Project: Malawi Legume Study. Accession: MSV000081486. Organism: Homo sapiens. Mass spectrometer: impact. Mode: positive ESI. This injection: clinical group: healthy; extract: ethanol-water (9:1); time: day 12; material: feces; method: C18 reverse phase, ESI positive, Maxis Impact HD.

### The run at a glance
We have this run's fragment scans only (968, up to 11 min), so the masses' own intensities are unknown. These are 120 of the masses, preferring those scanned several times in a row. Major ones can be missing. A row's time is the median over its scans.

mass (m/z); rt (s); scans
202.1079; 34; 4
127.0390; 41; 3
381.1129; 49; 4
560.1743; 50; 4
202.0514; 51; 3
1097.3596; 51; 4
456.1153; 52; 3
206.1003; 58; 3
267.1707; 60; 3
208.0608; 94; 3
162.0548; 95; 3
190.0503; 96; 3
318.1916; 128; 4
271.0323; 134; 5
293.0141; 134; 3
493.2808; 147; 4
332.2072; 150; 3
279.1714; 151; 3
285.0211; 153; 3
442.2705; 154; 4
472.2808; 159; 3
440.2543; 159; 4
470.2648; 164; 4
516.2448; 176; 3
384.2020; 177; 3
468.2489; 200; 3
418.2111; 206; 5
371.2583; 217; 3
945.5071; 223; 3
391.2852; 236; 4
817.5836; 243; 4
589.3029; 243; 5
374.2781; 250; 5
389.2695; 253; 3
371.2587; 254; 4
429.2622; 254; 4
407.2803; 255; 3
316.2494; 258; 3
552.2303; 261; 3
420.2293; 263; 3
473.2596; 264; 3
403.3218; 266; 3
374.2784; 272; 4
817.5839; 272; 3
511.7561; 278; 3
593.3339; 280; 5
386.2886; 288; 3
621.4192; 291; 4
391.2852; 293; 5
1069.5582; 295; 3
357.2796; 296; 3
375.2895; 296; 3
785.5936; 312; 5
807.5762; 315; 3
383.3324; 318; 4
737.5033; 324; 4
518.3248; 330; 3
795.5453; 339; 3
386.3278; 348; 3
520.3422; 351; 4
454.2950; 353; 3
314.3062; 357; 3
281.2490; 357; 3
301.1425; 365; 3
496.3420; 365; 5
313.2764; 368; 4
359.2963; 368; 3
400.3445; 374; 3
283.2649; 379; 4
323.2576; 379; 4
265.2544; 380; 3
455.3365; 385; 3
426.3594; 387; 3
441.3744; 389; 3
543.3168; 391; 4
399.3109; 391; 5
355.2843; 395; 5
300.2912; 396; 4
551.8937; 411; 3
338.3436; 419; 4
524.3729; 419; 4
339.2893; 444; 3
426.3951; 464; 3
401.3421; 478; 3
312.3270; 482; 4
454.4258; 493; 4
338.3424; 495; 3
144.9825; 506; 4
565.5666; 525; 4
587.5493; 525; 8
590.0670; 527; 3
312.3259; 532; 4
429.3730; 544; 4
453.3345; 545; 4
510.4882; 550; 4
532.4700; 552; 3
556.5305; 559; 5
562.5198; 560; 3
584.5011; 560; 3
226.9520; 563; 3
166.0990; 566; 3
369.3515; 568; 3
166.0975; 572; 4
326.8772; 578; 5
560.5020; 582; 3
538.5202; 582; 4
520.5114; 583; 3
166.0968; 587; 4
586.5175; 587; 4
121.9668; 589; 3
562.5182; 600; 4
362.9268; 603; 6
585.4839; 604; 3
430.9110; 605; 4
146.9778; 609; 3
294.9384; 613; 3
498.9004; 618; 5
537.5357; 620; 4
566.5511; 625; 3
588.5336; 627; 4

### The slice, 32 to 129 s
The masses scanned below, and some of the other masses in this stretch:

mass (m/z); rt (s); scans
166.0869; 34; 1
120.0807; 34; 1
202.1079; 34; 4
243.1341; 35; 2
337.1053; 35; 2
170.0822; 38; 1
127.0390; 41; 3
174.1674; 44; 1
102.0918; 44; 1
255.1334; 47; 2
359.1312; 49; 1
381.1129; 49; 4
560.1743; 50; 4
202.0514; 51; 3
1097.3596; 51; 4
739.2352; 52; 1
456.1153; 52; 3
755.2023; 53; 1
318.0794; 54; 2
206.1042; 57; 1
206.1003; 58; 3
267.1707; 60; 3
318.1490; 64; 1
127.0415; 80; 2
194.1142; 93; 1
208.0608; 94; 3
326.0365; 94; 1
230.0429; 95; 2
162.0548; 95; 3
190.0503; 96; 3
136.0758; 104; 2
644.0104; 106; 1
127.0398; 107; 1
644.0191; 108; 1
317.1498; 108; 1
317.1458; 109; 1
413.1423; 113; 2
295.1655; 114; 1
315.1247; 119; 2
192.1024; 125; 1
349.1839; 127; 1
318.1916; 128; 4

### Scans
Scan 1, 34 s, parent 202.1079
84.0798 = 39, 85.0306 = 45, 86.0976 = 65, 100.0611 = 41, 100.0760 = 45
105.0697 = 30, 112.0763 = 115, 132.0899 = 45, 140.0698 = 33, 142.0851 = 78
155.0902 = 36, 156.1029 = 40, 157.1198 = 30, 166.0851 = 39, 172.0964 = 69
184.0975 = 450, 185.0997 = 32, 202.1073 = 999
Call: Ion formula C9H16NO4+; adduct and structure open.
Peaks:
- m/z 202.1073 precursor
- m/z 184.0975 C9H14NO3+ loss of H2O
- m/z 172.0964 C8H14NO3+ loss of CH2O
- m/z 166.0851 C9H12NO2+ loss of 2 H2O
- m/z 156.1029 C8H14NO2+ loss of CH2O2
- m/z 142.0851 C7H12NO2+ loss of C2H4O2
- m/z 140.0698 C7H10NO2+ loss of C2H6O2
- m/z 112.0763 C6H10NO+ loss of C3H6O3
- m/z 105.0697 C8H9+
- m/z 100.0760 C5H10NO+
- m/z 86.0976 C5H12N+
- m/z 84.0798 C5H10N+

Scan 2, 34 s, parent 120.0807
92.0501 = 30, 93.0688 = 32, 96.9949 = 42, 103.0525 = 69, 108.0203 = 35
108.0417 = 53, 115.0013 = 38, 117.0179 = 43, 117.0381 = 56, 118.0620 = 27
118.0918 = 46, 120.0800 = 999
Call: Ion formula probably C8H10N+.

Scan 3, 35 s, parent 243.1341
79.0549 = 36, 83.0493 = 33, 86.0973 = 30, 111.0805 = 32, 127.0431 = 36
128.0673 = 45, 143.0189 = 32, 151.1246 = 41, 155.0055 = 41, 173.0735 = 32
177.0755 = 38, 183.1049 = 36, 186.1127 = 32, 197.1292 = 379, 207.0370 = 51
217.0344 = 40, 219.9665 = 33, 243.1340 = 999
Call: Likely formula C11H18N2O4 ([M+H]+, ion C11H19N2O4+). Likely class: Carboxylic acids and derivatives.
Peaks:
- m/z 243.1340 precursor
- m/z 197.1292 C10H17N2O2+ loss of CH2O2
- m/z 186.1127 C9H16NO3+ loss of C2H3NO
- m/z 111.0805 C7H11O+
- m/z 86.0973 C5H12N+
- m/z 83.0493 C5H7O+
- m/z 79.0549 C6H7+

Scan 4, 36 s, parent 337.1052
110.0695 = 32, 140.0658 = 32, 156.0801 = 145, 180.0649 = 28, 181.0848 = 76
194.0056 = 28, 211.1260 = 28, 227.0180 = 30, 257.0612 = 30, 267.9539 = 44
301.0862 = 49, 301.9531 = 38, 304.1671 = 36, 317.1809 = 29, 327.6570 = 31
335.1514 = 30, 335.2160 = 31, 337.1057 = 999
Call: Ion formula probably C18H18NaO5+. Another ion of the same compound would help confirm this.

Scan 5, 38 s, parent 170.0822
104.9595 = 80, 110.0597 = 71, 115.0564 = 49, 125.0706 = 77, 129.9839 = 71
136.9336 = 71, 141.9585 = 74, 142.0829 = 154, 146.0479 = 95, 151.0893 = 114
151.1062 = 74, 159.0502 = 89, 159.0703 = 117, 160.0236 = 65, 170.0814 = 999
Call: Ion formula probably C8H12NO3+. This scan alone may not settle the call.

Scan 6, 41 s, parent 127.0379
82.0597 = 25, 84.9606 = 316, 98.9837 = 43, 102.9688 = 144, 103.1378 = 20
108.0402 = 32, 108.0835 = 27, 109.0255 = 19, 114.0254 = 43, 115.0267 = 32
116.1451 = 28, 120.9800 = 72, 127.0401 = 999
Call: Likely inorganic or metal-containing ion.

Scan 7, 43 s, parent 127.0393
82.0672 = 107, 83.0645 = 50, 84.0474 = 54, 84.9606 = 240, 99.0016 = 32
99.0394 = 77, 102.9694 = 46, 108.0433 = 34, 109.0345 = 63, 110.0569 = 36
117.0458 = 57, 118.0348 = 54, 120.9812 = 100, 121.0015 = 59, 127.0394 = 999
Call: Ion formula probably C6H7O3+. This scan alone may not settle the call.

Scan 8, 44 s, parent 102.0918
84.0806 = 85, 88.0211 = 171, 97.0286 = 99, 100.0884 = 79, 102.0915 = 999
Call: Ion formula C5H12NO+; adduct and structure open.

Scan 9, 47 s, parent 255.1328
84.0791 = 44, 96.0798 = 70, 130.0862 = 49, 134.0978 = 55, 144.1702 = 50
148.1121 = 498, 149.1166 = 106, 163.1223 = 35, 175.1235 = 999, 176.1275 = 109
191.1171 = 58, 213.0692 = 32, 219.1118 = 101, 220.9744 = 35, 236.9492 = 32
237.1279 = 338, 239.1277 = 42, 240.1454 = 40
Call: [M+H]+ of C12H18N2O4; best candidate, uncertain: pyrraline, NC(CCCCn1c(C=O)ccc1CO)C(=O)O. Likely class: Carboxylic acids and derivatives.
Peaks:
- m/z 219.1118 C12H15N2O2+ loss of 2 H2O
- m/z 191.1171 C11H15N2O+ loss of CH2O2 + H2O
- m/z 175.1235 C11H15N2+ loss of CH4O4
- m/z 148.1121 C10H14N+
- m/z 134.0978 C9H12N+
- m/z 130.0862 C6H12NO2+
- m/z 96.0798 C6H10N+
Candidates for C12H18N2O4 [M+H]+, with the chance of each:
- pyrraline, NC(CCCCn1c(C=O)ccc1CO)C(=O)O, p=0.64
- NCCCCC(C(=O)O)n1c(C=O)ccc1CO (in silico), p=0.03
- none of these, p=0.33

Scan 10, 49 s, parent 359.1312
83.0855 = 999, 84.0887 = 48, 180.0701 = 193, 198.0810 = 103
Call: [2M+H]+ of C6H13NO3S; best candidate, uncertain: Cyclamate, O=S(=O)(O)NC1CCCCC1. Another ion of the same compound would help confirm this.
Peaks:
- m/z 198.0810 C6H16NO4S+
- m/z 180.0701 C6H14NO3S+
- m/z 83.0855 C6H11+

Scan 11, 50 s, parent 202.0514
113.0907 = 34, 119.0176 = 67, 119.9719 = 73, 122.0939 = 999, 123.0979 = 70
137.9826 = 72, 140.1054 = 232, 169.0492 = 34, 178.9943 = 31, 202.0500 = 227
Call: [M+Na]+ of C6H13NO3S; best candidate, uncertain: Cyclamate, O=S(=O)(O)NC1CCCCC1. Likely class: Organic sulfuric acids and derivatives. This scan alone may not settle the call.
Peaks:
- m/z 202.0500 precursor
- m/z 122.0939 C6H13NNa+ loss of SO3
Candidates for C6H13NO3S [M+Na]+, with the chance of each:
- Cyclamate, O=S(=O)(O)NC1CCCCC1, p=0.59
- none of these, p=0.41

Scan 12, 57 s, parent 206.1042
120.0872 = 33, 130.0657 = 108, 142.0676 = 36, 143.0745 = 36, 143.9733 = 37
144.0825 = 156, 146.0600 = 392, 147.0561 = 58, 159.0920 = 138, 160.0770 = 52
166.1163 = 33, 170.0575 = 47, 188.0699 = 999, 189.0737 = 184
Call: Small ions: 130.0657 C9H8N+.

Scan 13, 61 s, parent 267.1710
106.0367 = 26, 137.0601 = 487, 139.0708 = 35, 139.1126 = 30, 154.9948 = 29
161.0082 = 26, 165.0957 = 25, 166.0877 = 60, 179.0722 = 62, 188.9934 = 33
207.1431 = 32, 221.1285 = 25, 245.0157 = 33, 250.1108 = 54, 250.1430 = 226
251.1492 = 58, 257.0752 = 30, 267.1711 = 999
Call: Ion formula probably C14H23N2O3+. Likely class: Phenols.
Peaks:
- m/z 267.1711 precursor
- m/z 250.1430 C14H20NO3+ loss of NH3
- m/z 221.1285 C12H17N2O2+ loss of C2H6O
- m/z 166.0877 C9H12NO2+
- m/z 139.1126 C9H15O+
- m/z 137.0601 C8H9O2+
Candidates for C14H22N2O3 [M+H]+, with the chance of each:
- COc1cc(CCC(=O)NCCCCN)ccc1O, p=0.14
- none of these, p=0.86

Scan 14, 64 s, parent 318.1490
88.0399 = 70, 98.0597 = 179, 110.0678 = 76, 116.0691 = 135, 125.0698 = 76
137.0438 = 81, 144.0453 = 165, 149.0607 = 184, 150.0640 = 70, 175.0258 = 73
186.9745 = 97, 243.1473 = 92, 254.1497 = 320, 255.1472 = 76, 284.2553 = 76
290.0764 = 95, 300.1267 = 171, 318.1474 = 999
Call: Small ions: 88.0399 C3H6NO2+.

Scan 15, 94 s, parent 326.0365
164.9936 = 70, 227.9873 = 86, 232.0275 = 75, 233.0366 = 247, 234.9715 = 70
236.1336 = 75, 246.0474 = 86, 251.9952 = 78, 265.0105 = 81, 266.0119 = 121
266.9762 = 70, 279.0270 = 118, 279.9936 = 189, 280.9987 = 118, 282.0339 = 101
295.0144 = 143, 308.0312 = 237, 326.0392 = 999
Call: Ion formula probably C11H12N5O3S2+. This scan alone may not settle the call.

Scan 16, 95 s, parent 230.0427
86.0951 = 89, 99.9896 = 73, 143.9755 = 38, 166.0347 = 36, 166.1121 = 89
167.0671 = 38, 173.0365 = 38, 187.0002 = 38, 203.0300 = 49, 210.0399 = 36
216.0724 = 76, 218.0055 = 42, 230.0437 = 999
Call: Ion formula probably C10H9NNaO4+. Another ion of the same compound would help confirm this.

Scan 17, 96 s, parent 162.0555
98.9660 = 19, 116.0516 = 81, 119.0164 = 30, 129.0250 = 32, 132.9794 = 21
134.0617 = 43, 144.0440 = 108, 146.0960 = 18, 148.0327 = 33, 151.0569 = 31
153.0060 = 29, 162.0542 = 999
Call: Ion formula C9H8NO2+; adduct and structure open. Possibly formed in the source.

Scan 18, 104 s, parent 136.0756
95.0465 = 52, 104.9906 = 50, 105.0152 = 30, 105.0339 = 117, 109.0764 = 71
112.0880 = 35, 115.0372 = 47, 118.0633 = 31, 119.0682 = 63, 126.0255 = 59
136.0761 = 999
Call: Ion formula C8H10NO+; adduct and structure open.

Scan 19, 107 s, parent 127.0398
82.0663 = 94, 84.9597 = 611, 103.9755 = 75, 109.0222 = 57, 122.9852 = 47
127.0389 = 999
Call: Ion formula probably C6H7O3+. This scan alone may not settle the call.

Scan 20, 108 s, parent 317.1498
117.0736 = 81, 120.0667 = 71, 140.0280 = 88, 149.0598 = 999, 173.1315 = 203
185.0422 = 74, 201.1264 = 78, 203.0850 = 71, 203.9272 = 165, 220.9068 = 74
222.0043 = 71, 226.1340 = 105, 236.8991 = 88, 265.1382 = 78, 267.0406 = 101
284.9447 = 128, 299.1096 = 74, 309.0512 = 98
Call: Likely formula C17H20N2O4 ([M+H]+, ion C17H21N2O4+).
Peaks:
- m/z 203.0850 C16H11+
- m/z 201.1264 C14H17O+
- m/z 173.1315 C13H17+
- m/z 149.0598 C9H9O2+
- m/z 120.0667 C4H10NO3+

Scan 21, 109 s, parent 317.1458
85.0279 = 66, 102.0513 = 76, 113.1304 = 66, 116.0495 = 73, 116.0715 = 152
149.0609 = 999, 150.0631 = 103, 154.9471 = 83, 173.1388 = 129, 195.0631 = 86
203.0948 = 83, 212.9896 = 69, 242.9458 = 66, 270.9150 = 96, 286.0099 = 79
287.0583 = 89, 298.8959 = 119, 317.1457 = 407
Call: [M+Na]+ of C15H22N2O4; a weak lead is H-Tyr-Ile-OH, CCC(C)C(NC(=O)C(N)Cc1ccc(O)cc1)C(=O)O or something close to it. Likely class: Carboxylic acids and derivatives. Another ion of the same compound would help confirm this.
Peaks:
- m/z 317.1457 precursor
- m/z 195.0631 C8H12NaO4+
- m/z 149.0609 C9H9O2+
- m/z 116.0715 C5H10NO2+
- m/z 116.0495 C8H6N+
- m/z 85.0279 C4H5O2+

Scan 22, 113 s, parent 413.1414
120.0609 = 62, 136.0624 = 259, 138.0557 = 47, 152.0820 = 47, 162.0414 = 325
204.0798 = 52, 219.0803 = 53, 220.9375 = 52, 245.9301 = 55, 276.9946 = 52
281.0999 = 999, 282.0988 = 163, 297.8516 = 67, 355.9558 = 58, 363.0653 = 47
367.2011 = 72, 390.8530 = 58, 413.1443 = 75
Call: [M+H]+ of C15H20N6O8; best candidate, uncertain: N6-Threonylcarbamoyladenosine, CC(O)C(NC(=O)Nc1ncnc2c1ncn2C1OC(CO)C(O)C1O)C(=O)O. Likely class: Purine nucleosides.
Peaks:
- m/z 413.1443 precursor
- m/z 281.0999 C10H13N6O4+
- m/z 162.0414 C6H4N5O+
- m/z 152.0820 C7H10N3O+
- m/z 138.0557 C7H8NO2+
- m/z 136.0624 C5H6N5+
Candidates for C15H20N6O8 [M+H]+, with the chance of each:
- N6-Threonylcarbamoyladenosine, CC(O)C(NC(=O)Nc1ncnc2c1ncn2C1OC(CO)C(O)C1O)C(=O)O, p=0.52
- CC(O)C(NC(=O)Nc1ncnc2c1ncn2C1(CO)OCC(O)C1O)C(=O)O, p=0.07
- CC(O)C(NC(=O)Nc1ncnc2c1ncn2C1(O)COC(CO)C1O)C(=O)O, p=0.04
- none of these, p=0.37

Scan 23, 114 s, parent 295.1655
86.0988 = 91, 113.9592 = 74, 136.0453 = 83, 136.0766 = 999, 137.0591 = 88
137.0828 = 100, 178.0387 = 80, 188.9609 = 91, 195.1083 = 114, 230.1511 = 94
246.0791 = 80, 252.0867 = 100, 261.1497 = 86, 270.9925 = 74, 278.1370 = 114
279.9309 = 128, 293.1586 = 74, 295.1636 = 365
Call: [M+H]+ of C15H22N2O4; a weak lead is H-Tyr-Ile-OH, CCC(C)C(NC(=O)C(N)Cc1ccc(O)cc1)C(=O)O or something close to it. Likely class: Carboxylic acids and derivatives.
Peaks:
- m/z 295.1636 precursor
- m/z 278.1370 C15H20NO4+ loss of NH3
- m/z 137.0591 C8H9O2+
- m/z 136.0766 C8H10NO+

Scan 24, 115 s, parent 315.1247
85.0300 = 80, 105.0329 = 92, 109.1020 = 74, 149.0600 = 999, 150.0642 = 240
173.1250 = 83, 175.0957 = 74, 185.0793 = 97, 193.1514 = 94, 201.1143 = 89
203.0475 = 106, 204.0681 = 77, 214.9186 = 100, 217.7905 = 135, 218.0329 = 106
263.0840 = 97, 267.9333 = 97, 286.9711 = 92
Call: [M+H]+ of C18H18O5, probably Diethylene glycol dibenzoate, O=C(OCCOCCOC(=O)c1ccccc1)c1ccccc1. This scan alone may not settle the call.
Peaks:
- m/z 149.0600 C9H9O2+ (piece *CCOC(=O)c1ccccc1)
- m/z 109.1020 C8H13+
- m/z 105.0329 C7H5O+ benzoyl
Candidates for C18H18O5 [M+H]+, with the chance of each:
- Diethylene glycol dibenzoate, O=C(OCCOCCOC(=O)c1ccccc1)c1ccccc1, p=0.80
- none of these, p=0.20

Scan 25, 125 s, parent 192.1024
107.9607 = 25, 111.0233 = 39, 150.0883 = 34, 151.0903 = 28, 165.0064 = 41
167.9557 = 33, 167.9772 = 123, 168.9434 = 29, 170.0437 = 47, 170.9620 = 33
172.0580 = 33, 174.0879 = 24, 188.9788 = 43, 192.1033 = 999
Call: Ion formula probably C11H14NO2+.

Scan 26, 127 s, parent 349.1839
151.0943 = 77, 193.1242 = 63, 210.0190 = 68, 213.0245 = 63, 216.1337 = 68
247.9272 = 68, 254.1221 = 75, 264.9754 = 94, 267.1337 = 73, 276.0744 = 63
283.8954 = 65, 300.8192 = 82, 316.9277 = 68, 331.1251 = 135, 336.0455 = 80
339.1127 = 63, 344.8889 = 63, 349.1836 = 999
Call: Ion formula C14H30NaO8+; adduct and structure open. Another ion of the same compound would help confirm this.

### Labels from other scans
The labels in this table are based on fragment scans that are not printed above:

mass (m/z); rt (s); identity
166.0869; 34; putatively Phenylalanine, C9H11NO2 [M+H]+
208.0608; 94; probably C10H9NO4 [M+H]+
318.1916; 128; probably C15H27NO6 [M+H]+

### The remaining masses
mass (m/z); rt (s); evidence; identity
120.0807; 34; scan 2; tentatively C8H10N+
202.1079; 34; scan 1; C9H16NO4+
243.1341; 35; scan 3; probably C11H18N2O4 [M+H]+
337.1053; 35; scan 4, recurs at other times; tentatively C18H18NaO5+ (perhaps background, or a peak's tail)
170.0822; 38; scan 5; tentatively C8H12NO3+
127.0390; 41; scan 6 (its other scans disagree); probably an inorganic or metal-containing ion
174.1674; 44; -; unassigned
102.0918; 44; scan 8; probably C5H12NO+
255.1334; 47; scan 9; tentatively pyrraline, C12H18N2O4 [M+H]+
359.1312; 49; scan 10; tentatively Cyclamate, C6H13NO3S [2M+H]+
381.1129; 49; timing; probably [2M+Na]+ of the molecule that gives 202.0514 (tentatively Cyclamate)
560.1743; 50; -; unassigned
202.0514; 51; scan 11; tentatively Cyclamate, C6H13NO3S [M+Na]+
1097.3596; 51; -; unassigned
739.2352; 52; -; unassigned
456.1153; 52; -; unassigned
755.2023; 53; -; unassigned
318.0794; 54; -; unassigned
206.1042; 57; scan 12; unassigned
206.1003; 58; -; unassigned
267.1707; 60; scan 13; tentatively C14H23N2O3+
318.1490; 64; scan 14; unassigned
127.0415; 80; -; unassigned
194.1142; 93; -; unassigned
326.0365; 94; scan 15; tentatively C11H12N5O3S2+
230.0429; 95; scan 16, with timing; probably [M+Na]+ of the molecule that gives 208.0608 (C10H9NO4)
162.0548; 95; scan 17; probably C9H8NO2+
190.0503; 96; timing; probably [M+H-H2O]+ of the molecule that gives 208.0608 (C10H9NO4)
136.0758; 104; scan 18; probably C8H10NO+
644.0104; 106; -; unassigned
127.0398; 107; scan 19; tentatively C6H7O3+
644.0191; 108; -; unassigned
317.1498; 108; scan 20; probably C17H20N2O4 [M+H]+
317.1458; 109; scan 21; tentatively H-Tyr-Ile-OH or an isomer, C15H22N2O4 [M+Na]+
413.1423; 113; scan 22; tentatively N6-Threonylcarbamoyladenosine, C15H20N6O8 [M+H]+
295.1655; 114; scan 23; tentatively H-Tyr-Ile-OH or an isomer, C15H22N2O4 [M+H]+
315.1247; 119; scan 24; likely Diethylene glycol dibenzoate, C18H18O5 [M+H]+, usually a lab contaminant
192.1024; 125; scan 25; tentatively C11H14NO2+
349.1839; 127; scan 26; probably C14H30NaO8+

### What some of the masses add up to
- At 51 s, 2 masses probably come from one molecule, tentatively Cyclamate (C6H13NO3S): 202.0514 [M+Na]+ and 381.1129 [2M+Na]+.
- At 94 s, 3 masses probably come from one molecule, C10H9NO4: 208.0608 [M+H]+, 230.0429 [M+Na]+ and 190.0503 [M+H-H2O]+.